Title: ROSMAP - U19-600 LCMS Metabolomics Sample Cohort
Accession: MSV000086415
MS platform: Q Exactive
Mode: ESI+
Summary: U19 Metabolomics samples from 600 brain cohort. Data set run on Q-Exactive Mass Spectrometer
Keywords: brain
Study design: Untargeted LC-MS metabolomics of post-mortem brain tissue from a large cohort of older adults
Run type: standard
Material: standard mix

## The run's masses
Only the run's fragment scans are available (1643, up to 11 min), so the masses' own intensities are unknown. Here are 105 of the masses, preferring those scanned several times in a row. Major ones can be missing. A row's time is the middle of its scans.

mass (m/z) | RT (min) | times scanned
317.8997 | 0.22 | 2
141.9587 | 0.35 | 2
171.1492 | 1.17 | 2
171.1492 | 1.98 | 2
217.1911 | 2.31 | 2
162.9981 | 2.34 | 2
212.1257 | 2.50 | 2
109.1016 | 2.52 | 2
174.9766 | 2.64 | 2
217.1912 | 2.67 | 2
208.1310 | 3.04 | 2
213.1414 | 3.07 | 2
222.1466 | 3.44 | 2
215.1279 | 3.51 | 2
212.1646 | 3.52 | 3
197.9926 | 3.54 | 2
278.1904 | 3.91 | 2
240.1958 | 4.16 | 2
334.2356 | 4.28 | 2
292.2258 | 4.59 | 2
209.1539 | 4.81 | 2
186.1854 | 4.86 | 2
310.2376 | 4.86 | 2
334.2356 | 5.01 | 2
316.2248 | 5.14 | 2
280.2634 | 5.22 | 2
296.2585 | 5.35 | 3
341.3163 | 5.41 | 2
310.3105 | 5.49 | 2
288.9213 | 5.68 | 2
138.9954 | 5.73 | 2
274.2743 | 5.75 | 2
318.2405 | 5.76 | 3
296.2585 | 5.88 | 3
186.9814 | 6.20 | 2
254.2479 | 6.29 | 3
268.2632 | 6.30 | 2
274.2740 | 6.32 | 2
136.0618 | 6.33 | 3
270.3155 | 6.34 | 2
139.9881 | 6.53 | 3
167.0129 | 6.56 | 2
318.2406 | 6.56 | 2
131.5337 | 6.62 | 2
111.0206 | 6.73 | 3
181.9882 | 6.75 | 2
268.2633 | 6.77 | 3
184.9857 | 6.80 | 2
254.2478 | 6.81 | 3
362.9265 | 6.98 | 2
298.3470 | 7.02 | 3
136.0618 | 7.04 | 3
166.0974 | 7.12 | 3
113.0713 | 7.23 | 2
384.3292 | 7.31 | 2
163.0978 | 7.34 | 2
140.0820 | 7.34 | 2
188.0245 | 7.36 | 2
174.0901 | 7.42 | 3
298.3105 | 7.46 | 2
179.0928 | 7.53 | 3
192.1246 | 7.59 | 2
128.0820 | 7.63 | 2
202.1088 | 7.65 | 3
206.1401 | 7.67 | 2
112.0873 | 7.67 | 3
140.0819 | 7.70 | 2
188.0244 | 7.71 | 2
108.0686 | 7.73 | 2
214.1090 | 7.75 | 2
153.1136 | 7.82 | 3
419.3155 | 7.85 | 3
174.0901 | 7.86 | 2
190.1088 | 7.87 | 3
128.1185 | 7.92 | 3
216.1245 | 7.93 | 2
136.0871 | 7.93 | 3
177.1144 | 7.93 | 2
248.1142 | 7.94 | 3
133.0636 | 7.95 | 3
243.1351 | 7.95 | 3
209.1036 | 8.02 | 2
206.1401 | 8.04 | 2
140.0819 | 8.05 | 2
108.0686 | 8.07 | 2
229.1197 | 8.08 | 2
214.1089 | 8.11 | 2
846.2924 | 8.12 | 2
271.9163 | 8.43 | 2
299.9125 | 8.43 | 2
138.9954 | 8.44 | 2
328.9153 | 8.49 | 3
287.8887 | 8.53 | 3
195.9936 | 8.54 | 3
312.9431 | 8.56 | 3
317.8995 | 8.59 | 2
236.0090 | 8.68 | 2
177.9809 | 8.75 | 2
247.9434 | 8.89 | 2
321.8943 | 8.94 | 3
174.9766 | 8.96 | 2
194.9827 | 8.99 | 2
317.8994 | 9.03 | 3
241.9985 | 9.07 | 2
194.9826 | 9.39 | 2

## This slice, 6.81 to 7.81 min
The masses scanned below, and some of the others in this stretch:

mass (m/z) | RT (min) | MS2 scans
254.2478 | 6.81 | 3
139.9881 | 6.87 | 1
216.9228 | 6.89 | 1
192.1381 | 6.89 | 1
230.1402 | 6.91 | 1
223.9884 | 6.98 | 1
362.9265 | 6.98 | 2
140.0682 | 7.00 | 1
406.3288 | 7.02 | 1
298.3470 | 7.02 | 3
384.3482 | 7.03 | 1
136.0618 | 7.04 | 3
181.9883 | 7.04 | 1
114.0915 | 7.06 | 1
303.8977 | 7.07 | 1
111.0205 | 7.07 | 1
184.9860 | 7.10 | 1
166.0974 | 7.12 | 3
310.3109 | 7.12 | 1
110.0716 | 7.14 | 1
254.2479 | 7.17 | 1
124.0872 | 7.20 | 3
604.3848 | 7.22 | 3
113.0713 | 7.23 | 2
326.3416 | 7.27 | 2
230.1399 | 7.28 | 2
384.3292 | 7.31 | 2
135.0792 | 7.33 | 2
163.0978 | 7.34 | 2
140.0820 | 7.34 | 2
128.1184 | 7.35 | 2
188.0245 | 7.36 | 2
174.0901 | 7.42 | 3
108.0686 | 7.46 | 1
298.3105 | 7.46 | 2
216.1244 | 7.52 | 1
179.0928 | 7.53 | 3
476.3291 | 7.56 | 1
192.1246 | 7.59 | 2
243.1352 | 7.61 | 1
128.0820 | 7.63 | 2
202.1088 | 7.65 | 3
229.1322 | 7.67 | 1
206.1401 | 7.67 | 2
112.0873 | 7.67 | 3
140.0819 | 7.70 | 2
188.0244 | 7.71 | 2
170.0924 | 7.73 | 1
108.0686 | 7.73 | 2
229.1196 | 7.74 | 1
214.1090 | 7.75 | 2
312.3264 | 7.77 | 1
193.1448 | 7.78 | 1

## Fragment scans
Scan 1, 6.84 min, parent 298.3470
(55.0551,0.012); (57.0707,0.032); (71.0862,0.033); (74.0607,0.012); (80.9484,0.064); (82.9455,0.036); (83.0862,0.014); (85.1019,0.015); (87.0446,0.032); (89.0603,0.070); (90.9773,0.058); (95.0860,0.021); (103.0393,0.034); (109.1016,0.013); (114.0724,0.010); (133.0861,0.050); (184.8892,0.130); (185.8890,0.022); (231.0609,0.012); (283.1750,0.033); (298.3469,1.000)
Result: Ion formula C20H44N+; adduct and structure open. A better scan would help confirm this.

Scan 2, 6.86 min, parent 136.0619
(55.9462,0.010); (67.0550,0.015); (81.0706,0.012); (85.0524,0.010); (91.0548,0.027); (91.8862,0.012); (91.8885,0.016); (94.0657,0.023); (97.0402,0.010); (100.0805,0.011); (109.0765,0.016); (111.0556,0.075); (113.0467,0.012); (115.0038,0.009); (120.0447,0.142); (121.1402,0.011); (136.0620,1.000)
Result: Ion formula C5H6N5+; adduct and structure open.

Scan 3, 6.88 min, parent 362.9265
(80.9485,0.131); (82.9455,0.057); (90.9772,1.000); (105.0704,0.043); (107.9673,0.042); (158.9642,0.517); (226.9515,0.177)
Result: Likely salt cluster ion. Confidence 0.94.

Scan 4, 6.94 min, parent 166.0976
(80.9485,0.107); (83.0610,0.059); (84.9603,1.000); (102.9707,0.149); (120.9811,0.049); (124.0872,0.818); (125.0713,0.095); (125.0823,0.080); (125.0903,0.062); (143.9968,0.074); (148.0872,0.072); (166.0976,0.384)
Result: Tentative composition C8H12N3O+. Much of the strong signal is not assigned to this ion.

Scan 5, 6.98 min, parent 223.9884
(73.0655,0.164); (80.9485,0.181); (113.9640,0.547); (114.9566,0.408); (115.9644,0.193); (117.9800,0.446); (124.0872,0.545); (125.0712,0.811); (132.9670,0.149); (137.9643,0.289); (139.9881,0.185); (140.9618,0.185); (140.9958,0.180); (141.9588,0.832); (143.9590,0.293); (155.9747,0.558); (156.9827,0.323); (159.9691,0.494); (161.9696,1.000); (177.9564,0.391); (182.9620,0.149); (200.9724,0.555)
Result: Likely inorganic or metal-containing ion. Confidence 0.80.

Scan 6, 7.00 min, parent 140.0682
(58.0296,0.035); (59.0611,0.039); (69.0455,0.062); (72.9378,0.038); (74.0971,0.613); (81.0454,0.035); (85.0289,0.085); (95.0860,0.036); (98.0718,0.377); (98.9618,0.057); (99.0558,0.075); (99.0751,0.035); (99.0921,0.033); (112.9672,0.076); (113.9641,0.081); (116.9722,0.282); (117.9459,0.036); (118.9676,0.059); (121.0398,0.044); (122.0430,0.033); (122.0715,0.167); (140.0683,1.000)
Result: No annotation.

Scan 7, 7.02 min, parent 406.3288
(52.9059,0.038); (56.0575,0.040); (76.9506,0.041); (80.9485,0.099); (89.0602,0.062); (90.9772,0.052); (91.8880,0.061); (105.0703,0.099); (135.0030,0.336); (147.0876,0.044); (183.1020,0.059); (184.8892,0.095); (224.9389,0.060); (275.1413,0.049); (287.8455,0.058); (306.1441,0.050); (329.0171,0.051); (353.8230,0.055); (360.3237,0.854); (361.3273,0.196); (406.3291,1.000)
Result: C23H45NNaO3+; most likely C23H45NO3 as [M+Na]+. No structure assigned. Another ion of the same compound would help confirm this. Confidence 0.85.
Annotated peaks: 406.3291: C23H45NNaO3+ precursor; 360.3237: C22H43NNaO+ (CH2O2 lost); 183.1020: C10H15O3+; 105.0703: C8H9+

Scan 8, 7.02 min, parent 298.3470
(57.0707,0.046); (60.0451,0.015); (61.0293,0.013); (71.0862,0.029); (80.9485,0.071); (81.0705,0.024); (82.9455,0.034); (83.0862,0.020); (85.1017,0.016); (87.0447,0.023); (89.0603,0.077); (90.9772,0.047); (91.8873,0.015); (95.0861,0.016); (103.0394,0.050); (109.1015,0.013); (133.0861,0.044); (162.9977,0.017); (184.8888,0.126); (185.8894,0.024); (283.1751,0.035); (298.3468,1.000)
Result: Ion formula C20H44N+; adduct and structure open. A better scan would help confirm this.

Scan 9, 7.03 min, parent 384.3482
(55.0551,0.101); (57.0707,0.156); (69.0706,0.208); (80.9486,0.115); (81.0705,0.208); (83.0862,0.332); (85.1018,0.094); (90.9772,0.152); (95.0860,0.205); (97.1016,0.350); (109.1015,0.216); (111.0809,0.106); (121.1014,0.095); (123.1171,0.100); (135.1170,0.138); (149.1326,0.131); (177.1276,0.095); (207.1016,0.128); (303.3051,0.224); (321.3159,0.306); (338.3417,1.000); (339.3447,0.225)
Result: Appears at about the same time as scan 7, and together they fit one molecule, C23H45NO3, as [M+Na]+ there and [M+H]+ here. The ion is then C23H46NO3+.
Annotated peaks: 321.3159: C22H41O+ (CH5NO2 lost); 303.3051: C22H39+; 177.1276: C12H17O+; 149.1326: C11H17+; 135.1170: C10H15+; 123.1171: C9H15+; 121.1014: C9H13+; 111.0809: C7H11O+; 109.1015: C8H13+; 97.1016: C7H13+; 95.0860: C7H11+; 85.1018: C6H13+; 83.0862: C6H11+; 81.0705: C6H9+; 69.0706: C5H9+; 57.0707: C4H9+; 55.0551: C4H7+

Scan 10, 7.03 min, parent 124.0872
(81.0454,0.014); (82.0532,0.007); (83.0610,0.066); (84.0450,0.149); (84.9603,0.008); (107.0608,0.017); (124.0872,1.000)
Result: Tentative composition C6H10N3+.

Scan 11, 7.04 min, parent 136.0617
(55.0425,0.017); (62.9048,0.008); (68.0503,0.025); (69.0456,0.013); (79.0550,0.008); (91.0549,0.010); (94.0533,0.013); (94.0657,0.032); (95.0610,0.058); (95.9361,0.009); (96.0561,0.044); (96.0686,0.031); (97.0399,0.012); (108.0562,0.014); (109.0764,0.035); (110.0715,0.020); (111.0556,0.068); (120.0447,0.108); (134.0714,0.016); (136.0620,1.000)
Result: Ion formula C5H6N5+; adduct and structure open. A better scan would help confirm this.

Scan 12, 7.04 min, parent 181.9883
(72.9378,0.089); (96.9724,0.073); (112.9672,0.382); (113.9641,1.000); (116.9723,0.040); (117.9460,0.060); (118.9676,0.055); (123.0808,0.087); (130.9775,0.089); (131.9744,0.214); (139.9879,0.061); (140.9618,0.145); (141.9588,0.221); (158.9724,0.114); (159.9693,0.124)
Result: Likely inorganic or metal-containing ion. Confidence 0.80.

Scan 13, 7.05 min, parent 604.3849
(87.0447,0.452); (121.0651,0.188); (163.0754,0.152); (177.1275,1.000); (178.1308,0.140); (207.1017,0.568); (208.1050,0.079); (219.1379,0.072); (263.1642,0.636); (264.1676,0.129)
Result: Likely Cc1cc(CCC(=O)OCCOCCOCCOC(=O)CCc2cc(C)c(O)c(C(C)(C)C)c2)cc(C(C)(C)C)c1O (C34H50O8, [M+NH4]+). Confidence 0.85. Class: Benzene and substituted derivatives.
Candidates for C34H50O8 [M+NH4]+, with the chance of each: Cc1cc(CCC(=O)OCCOCCOCCOC(=O)CCc2cc(C)c(O)c(C(C)(C)C)c2)cc(C(C)(C)C)c1O, p=85%; none of these, p=15%
Annotated peaks: 263.1642: C16H23O3+; 219.1379: C14H19O2+; 207.1017: C12H15O3+; 177.1275: C12H17O+; 163.0754: C10H11O2+; 121.0651: C8H9O+; 87.0447: C4H7O2+

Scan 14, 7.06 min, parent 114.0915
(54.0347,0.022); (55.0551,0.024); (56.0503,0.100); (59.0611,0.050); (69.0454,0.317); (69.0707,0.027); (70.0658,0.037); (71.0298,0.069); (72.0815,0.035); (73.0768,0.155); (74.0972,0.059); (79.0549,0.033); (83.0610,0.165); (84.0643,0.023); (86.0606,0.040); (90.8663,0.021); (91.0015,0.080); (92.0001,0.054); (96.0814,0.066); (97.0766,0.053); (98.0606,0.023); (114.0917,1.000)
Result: C6H12NO+; most likely C6H11NO as [M+H]+. No structure assigned.

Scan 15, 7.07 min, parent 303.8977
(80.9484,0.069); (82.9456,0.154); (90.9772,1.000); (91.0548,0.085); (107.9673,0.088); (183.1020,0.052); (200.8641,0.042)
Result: Likely inorganic or metal-containing ion. Confidence 0.80.

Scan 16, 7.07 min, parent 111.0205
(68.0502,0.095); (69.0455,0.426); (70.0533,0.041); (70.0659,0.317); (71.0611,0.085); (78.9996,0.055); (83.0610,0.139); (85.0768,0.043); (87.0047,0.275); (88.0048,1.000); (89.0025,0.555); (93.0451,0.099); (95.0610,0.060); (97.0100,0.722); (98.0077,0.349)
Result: Not annotated.

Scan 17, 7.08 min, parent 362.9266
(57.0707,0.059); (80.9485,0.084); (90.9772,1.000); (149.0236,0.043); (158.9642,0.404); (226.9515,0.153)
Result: Likely salt cluster ion. Confidence 0.94.

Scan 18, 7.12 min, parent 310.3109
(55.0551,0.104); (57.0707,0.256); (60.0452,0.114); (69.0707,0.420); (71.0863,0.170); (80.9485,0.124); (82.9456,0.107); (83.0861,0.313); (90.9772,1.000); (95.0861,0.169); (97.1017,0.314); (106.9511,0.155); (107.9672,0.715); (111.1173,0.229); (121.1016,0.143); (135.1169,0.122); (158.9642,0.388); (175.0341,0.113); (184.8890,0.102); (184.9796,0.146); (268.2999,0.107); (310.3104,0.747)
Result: Ion formula C20H40NO+; adduct and structure open.

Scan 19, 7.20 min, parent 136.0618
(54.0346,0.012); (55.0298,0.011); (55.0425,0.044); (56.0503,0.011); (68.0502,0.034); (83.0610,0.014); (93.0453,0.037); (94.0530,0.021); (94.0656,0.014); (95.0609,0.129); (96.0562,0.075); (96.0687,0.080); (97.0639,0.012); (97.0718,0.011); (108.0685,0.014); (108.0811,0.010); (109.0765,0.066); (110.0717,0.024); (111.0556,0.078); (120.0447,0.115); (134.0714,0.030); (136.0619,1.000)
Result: Tentative composition C5H6N5+. The call may need more than this one scan.

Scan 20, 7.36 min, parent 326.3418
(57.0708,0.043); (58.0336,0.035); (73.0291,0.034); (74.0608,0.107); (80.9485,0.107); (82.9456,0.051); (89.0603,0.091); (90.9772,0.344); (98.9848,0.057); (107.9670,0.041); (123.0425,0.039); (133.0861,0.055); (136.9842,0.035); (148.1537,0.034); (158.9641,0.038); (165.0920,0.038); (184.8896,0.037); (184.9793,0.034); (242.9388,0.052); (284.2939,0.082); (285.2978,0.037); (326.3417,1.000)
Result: Tentative composition C21H44NO+. The call may need more than this one scan.

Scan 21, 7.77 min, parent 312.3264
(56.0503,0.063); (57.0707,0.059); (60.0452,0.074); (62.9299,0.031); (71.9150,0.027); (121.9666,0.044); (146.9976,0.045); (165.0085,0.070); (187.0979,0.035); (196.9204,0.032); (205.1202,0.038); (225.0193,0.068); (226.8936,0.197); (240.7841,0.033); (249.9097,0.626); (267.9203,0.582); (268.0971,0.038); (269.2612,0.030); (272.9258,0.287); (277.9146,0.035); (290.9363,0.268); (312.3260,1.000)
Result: Tentative composition C20H42NO+. A better scan would help confirm this. Much of the strong signal is not assigned to this ion.

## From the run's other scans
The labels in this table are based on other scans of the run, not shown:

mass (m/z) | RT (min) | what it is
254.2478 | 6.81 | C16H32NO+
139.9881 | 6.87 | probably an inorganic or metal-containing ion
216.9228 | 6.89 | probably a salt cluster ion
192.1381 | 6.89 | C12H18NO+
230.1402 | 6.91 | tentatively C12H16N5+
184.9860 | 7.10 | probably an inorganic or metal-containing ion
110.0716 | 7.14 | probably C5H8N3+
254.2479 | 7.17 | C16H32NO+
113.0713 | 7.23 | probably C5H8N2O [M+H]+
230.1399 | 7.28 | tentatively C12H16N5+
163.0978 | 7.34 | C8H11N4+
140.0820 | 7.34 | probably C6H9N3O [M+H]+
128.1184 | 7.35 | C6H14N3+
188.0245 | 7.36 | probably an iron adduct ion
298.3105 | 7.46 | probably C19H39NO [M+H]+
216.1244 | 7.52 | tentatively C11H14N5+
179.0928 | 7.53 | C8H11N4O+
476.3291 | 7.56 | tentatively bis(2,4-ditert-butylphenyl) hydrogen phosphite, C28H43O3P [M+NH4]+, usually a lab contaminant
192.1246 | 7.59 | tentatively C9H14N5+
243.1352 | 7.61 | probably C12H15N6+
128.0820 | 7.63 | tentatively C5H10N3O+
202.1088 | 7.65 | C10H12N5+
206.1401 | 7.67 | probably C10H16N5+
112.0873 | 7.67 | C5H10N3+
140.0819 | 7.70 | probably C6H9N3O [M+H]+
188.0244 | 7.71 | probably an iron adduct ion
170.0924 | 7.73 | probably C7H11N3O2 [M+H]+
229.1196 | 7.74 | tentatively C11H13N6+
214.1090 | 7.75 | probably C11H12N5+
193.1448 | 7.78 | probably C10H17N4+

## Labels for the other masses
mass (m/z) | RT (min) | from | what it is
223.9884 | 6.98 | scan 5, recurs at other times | probably an inorganic or metal-containing ion (perhaps background, or a peak's tail)
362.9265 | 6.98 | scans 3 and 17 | probably a salt cluster ion
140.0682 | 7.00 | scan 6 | no label
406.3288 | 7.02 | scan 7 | probably C23H45NO3 [M+Na]+
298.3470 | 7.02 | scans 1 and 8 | probably C20H44N+
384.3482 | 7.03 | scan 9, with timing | probably [M+H]+ of the molecule that gives 406.3288 (C23H45NO3)
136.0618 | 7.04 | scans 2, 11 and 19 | probably C5H6N5+
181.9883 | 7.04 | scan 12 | probably an inorganic or metal-containing ion
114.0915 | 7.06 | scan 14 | probably C6H11NO [M+H]+
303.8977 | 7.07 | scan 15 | probably an inorganic or metal-containing ion
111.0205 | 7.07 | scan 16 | no label
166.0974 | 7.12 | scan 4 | tentatively C8H12N3O+ (the spectrum may be mixed)
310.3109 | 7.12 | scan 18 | probably C20H40NO+
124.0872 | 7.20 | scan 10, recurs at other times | tentatively C6H10N3+ (perhaps background, or a peak's tail)
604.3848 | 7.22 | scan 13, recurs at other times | likely Cc1cc(CCC(=O)OCCOCCOCCOC(=O)CCc2cc(C)c(O)c(C(C)(C)C)c2)cc(C(C)(C)C)c1O, C34H50O8 [M+NH4]+, usually a lab contaminant (perhaps background, or a peak's tail)
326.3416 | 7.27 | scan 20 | tentatively C21H44NO+
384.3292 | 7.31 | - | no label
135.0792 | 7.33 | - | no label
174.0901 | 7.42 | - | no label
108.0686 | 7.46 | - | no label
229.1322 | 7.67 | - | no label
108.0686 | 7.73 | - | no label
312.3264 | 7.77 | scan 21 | tentatively C20H42NO+ (the spectrum may be mixed)

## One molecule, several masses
- At 7.02 min, 2 masses probably come from one molecule, C23H45NO3: 406.3288 [M+Na]+ and 384.3482 [M+H]+.